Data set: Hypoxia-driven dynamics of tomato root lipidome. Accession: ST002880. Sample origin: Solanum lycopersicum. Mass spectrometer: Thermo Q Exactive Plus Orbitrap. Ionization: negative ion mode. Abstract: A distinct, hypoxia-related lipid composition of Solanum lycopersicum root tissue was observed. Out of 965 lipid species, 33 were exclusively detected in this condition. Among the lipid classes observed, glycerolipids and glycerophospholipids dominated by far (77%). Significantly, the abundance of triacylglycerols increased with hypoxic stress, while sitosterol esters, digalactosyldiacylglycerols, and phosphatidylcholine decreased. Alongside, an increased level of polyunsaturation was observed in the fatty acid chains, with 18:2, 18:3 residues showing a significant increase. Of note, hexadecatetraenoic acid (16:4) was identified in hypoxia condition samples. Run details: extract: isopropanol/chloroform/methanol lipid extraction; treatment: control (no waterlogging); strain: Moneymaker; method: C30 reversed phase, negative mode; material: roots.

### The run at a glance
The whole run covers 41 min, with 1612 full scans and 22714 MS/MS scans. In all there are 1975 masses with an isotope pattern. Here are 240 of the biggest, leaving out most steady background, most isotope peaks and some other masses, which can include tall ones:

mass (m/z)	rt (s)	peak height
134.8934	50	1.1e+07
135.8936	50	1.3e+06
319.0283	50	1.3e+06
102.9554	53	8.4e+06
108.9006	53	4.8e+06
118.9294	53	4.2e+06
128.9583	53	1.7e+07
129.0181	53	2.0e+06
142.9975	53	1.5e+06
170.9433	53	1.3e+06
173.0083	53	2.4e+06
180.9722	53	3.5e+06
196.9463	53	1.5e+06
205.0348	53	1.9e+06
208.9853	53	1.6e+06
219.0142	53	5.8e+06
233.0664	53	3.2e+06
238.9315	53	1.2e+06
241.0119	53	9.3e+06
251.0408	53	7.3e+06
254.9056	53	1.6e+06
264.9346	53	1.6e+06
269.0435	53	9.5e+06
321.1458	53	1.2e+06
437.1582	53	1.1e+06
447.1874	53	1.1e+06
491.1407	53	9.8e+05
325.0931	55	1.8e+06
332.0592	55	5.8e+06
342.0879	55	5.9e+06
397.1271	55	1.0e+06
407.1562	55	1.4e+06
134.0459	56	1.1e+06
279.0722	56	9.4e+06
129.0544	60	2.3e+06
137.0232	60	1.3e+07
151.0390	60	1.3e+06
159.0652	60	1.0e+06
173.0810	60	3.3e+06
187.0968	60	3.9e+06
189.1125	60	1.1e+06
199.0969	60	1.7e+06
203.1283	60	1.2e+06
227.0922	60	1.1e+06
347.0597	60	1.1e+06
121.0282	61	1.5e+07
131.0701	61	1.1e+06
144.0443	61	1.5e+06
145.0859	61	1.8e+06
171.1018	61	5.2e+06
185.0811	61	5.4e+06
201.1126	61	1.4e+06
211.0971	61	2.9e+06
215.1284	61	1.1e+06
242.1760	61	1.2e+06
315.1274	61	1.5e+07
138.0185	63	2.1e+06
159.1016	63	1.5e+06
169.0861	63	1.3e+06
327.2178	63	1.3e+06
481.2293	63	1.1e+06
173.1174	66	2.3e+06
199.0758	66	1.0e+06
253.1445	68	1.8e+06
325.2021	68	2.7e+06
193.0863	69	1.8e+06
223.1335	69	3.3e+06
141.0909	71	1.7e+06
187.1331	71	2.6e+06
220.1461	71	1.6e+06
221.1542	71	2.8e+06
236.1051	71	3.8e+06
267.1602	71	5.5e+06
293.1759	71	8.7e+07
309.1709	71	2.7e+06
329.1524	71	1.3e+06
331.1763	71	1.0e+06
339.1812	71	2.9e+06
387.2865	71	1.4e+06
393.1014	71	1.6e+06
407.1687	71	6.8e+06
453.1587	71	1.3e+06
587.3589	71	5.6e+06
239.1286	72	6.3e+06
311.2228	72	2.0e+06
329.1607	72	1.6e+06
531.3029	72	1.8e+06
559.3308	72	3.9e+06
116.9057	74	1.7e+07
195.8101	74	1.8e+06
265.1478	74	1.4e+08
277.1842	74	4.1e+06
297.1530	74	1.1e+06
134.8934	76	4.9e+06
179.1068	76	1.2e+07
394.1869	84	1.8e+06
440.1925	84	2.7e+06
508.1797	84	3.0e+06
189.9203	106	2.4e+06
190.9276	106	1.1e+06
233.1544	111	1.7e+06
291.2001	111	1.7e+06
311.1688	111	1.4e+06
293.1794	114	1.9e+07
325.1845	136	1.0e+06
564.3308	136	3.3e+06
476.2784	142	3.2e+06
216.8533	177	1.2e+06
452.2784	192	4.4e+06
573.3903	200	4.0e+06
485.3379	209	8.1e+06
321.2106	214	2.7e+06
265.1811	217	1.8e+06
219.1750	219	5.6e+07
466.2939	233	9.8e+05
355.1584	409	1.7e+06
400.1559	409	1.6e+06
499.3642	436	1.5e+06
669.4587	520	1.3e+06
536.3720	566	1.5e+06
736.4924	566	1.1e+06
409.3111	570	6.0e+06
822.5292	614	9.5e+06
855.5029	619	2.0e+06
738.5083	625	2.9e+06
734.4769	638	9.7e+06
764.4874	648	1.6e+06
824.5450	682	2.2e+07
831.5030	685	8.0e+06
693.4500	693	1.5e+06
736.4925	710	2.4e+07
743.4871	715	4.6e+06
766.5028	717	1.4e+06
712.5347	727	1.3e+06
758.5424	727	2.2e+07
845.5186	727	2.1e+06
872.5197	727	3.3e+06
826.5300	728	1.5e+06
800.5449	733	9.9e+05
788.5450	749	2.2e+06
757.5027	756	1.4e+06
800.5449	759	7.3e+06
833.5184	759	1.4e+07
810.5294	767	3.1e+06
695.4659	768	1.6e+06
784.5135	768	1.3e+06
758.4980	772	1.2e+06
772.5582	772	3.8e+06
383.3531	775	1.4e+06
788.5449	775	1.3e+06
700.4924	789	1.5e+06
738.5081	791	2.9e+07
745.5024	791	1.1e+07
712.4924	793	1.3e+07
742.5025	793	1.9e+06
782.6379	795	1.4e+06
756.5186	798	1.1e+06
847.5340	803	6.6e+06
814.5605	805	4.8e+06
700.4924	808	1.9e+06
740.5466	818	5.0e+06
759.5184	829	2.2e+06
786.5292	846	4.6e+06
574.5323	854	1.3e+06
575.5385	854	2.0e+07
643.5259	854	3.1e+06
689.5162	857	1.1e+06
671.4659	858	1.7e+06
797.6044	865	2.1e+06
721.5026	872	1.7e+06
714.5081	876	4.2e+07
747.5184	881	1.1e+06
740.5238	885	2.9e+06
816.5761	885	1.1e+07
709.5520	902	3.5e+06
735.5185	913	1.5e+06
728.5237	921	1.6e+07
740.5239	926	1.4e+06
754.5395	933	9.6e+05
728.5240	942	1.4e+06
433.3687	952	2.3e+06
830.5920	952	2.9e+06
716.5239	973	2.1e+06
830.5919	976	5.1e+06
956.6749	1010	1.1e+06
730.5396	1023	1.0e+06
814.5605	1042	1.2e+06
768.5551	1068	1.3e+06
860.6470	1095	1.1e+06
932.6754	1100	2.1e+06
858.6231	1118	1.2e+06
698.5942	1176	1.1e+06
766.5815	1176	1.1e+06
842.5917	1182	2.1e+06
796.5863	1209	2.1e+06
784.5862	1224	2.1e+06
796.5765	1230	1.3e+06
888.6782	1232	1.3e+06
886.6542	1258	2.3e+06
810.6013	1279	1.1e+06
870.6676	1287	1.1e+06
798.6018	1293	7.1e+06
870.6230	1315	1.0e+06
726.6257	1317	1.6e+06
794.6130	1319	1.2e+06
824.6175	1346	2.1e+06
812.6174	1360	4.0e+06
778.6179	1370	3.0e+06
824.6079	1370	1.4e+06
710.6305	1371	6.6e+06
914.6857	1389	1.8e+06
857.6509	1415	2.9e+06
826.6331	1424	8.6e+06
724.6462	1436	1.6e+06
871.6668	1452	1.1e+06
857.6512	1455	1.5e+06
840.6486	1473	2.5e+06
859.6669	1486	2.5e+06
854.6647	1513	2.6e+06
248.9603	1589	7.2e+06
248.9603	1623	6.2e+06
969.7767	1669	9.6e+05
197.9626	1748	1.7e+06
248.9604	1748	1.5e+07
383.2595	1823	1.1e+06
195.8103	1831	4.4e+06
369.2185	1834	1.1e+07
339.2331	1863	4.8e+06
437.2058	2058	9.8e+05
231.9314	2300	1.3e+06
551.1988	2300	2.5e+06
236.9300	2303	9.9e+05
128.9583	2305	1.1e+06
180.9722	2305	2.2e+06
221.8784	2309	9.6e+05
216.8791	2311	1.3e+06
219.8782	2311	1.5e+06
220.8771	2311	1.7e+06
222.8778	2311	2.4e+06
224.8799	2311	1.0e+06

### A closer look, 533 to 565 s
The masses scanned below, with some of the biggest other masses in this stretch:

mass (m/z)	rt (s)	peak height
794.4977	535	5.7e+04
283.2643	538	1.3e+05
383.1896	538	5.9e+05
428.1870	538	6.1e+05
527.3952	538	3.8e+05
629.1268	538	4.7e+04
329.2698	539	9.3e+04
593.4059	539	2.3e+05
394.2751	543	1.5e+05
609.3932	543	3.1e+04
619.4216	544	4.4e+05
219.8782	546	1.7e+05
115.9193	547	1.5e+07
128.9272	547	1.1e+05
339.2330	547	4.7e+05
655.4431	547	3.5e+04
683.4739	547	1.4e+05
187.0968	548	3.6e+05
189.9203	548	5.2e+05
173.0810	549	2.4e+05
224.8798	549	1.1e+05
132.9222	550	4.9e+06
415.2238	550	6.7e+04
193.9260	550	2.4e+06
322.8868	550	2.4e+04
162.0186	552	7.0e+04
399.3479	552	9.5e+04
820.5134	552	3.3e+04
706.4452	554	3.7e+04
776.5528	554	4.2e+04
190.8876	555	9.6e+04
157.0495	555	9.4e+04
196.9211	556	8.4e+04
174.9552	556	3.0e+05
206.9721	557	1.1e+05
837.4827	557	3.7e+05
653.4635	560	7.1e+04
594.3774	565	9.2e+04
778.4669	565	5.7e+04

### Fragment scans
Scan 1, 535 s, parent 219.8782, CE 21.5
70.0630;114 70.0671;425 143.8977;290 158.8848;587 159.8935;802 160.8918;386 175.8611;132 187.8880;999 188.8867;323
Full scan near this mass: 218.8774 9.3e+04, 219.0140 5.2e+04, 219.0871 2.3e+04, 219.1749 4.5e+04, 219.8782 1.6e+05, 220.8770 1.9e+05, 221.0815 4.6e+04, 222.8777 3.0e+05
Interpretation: Reads as inorganic or metal-containing ion.

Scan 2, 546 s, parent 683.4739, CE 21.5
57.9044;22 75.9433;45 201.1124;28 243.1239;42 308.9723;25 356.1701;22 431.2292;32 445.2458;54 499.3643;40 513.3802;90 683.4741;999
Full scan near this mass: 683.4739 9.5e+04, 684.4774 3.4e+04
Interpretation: Tentative composition C38H67O10-.
Fragment ions:
  683.4741 C38H67O10- (precursor)
  513.3802 C29H53O7-
  499.3643 C28H51O7-
  431.2292 C21H35O9-
  243.1239 C12H19O5-
  201.1124 C10H17O4-

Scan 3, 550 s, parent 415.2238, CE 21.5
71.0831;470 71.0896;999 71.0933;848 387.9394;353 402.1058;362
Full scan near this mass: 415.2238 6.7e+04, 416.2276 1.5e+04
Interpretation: Tentative composition C23H31N2O5-. Some main peaks are unassigned, so the spectrum may be mixed.

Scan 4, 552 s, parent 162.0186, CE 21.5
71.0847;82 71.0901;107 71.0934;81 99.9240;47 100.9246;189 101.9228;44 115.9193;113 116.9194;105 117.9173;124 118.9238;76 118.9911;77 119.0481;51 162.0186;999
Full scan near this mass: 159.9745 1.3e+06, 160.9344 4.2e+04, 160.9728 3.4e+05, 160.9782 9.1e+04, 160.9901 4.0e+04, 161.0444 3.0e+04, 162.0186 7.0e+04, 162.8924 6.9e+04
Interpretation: Reads as inorganic or metal-containing ion.

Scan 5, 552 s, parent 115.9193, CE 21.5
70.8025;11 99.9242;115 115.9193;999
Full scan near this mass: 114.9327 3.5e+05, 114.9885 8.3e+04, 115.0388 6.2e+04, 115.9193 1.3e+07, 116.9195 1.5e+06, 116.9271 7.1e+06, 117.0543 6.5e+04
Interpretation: Reads as inorganic or metal-containing ion. This scan alone may not settle the call.

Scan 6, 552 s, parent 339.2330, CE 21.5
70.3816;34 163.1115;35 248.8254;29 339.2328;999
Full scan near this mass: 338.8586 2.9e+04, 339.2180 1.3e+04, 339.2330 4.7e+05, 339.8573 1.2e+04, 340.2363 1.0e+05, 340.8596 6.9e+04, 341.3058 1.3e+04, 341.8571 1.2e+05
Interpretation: [M-H]- of C23H32O2, probably 2,2`-Methylenebis(6-tert-butyl-p-cresol), Cc1cc(Cc2cc(C)cc(C(C)(C)C)c2O)c(O)c(C(C)(C)C)c1.

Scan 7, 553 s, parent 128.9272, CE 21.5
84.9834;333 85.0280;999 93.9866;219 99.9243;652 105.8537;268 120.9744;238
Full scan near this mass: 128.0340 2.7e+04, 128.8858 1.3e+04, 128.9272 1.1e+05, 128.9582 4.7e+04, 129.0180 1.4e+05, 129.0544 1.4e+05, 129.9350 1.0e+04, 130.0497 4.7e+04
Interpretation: Reads as inorganic or metal-containing ion. This scan alone may not settle the call. The spectrum may be mixed.

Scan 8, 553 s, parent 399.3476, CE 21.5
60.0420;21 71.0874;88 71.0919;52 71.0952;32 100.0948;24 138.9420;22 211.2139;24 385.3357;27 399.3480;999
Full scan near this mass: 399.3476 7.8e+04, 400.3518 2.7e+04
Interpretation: Tentative composition C24H47O4-.

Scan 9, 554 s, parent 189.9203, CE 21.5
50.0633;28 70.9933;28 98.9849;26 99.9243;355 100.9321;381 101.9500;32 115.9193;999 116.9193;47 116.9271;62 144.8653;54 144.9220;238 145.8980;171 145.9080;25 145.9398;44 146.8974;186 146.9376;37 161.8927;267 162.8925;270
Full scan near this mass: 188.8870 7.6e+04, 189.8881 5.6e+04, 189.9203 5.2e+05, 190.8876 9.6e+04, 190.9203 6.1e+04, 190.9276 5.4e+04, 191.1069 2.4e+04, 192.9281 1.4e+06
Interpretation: Reads as inorganic or metal-containing ion.

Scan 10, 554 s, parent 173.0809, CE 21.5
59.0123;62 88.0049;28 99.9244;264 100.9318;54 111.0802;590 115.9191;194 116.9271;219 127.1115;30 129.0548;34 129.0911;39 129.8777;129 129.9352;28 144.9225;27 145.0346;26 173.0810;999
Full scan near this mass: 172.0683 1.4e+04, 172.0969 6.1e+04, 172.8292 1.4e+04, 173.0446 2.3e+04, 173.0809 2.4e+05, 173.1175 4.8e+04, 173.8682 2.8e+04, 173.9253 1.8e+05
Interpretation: Reads as inorganic or metal-containing ion. This scan alone may not settle the call.

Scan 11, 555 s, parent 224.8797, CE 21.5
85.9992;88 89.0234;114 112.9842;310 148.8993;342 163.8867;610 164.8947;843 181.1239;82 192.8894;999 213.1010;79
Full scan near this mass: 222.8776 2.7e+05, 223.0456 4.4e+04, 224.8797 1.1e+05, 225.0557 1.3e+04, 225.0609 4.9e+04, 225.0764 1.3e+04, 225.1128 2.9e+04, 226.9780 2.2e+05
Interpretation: Reads as inorganic or metal-containing ion.

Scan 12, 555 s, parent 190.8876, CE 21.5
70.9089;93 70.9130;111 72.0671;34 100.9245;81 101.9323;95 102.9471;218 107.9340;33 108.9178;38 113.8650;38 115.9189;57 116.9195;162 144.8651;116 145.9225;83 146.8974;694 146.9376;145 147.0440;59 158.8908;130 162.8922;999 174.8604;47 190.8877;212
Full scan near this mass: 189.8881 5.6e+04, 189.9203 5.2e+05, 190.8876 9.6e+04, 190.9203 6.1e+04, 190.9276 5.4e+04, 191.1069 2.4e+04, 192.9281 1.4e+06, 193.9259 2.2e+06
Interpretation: Reads as inorganic or metal-containing ion. The spectrum may be mixed.

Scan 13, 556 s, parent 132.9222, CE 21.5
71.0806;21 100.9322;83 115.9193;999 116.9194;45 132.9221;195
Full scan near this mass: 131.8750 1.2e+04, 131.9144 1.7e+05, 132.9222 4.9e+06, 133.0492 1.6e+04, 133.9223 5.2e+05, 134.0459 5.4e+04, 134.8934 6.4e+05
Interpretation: Reads as inorganic or metal-containing ion. This scan alone may not settle the call.

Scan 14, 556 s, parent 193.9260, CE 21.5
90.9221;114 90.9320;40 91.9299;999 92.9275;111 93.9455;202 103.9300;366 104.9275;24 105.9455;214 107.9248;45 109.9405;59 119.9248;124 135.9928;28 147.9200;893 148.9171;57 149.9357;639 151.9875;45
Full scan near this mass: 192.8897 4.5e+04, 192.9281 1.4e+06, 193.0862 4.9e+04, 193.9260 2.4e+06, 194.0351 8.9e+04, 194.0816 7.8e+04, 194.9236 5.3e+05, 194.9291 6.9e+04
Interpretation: Reads as inorganic or metal-containing ion.

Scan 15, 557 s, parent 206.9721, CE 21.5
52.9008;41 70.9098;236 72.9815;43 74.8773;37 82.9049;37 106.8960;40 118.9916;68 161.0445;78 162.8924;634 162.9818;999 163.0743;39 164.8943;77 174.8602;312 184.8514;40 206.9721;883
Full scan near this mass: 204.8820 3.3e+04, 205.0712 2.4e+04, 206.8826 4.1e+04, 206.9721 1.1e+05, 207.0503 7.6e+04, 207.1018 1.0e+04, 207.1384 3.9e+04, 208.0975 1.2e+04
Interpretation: Reads as inorganic or metal-containing ion. The spectrum may be mixed.

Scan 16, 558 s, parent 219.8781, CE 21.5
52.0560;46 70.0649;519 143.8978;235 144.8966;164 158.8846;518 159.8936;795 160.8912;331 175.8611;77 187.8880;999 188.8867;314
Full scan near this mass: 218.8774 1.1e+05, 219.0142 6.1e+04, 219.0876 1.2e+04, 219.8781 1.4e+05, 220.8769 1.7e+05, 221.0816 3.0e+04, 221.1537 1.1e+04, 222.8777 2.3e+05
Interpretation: Reads as inorganic or metal-containing ion.

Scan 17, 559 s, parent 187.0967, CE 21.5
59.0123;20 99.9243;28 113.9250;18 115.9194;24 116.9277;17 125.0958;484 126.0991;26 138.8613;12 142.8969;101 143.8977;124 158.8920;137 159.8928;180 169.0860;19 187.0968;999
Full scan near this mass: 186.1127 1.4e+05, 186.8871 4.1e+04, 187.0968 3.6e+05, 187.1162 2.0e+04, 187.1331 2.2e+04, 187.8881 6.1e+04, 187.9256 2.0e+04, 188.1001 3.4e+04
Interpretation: Reads as inorganic or metal-containing ion. This scan alone may not settle the call.

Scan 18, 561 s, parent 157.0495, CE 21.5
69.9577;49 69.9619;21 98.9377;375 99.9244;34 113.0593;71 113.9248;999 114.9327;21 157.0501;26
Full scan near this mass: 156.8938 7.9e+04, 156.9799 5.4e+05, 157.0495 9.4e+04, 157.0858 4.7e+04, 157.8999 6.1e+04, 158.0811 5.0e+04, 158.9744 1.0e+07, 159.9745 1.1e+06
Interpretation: Reads as inorganic or metal-containing ion. The spectrum may be mixed.

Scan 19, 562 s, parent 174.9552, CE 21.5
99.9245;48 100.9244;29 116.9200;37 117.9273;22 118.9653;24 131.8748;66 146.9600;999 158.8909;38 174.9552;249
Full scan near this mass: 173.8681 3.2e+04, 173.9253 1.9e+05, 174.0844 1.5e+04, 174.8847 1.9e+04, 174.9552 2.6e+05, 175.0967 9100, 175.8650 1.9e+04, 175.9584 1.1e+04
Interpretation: Reads as inorganic or metal-containing ion.

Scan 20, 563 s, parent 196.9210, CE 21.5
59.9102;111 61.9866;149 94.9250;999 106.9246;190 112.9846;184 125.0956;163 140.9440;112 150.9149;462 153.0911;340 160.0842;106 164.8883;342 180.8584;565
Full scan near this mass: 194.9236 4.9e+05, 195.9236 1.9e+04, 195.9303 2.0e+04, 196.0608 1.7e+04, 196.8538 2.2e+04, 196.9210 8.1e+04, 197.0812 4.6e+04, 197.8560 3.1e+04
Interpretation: Reads as inorganic or metal-containing ion. The spectrum may be mixed.

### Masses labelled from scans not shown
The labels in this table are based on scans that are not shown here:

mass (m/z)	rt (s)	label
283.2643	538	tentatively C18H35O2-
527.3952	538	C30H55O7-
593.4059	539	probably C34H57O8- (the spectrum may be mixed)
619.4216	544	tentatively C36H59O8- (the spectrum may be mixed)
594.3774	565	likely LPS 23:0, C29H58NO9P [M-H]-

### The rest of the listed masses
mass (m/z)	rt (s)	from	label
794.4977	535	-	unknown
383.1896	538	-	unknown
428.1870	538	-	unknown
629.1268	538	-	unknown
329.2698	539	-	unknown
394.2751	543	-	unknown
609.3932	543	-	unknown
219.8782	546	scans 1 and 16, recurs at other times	probably an inorganic or metal-containing ion (perhaps background, or a peak's tail)
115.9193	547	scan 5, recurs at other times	probably an inorganic or metal-containing ion (perhaps background, or a peak's tail)
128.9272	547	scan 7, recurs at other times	probably an inorganic or metal-containing ion (perhaps background, or a peak's tail)
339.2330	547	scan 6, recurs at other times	likely 2,2`-Methylenebis(6-tert-butyl-p-cresol), C23H32O2 [M-H]-, usually a lab contaminant (perhaps background, or a peak's tail)
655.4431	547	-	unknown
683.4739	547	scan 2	tentatively C38H67O10-
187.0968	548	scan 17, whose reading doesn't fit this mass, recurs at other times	unknown (perhaps background, or a peak's tail)
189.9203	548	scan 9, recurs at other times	probably an inorganic or metal-containing ion (perhaps background, or a peak's tail)
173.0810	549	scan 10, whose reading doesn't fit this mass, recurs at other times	unknown (perhaps background, or a peak's tail)
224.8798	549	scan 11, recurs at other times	probably an inorganic or metal-containing ion (perhaps background, or a peak's tail)
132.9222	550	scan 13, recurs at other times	probably an inorganic or metal-containing ion (perhaps background, or a peak's tail)
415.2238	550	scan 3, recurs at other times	tentatively C23H31N2O5- (the spectrum may be mixed) (perhaps background, or a peak's tail)
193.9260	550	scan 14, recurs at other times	probably an inorganic or metal-containing ion (perhaps background, or a peak's tail)
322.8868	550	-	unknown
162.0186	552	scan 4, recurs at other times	probably an inorganic or metal-containing ion (perhaps background, or a peak's tail)
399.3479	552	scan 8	tentatively C24H47O4-
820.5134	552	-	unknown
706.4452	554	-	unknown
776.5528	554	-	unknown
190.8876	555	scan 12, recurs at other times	probably an inorganic or metal-containing ion (perhaps background, or a peak's tail)
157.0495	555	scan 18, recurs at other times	probably an inorganic or metal-containing ion (perhaps background, or a peak's tail)
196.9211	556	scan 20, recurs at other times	probably an inorganic or metal-containing ion (perhaps background, or a peak's tail)
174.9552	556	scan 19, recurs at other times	probably an inorganic or metal-containing ion (perhaps background, or a peak's tail)
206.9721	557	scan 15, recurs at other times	probably an inorganic or metal-containing ion (perhaps background, or a peak's tail)
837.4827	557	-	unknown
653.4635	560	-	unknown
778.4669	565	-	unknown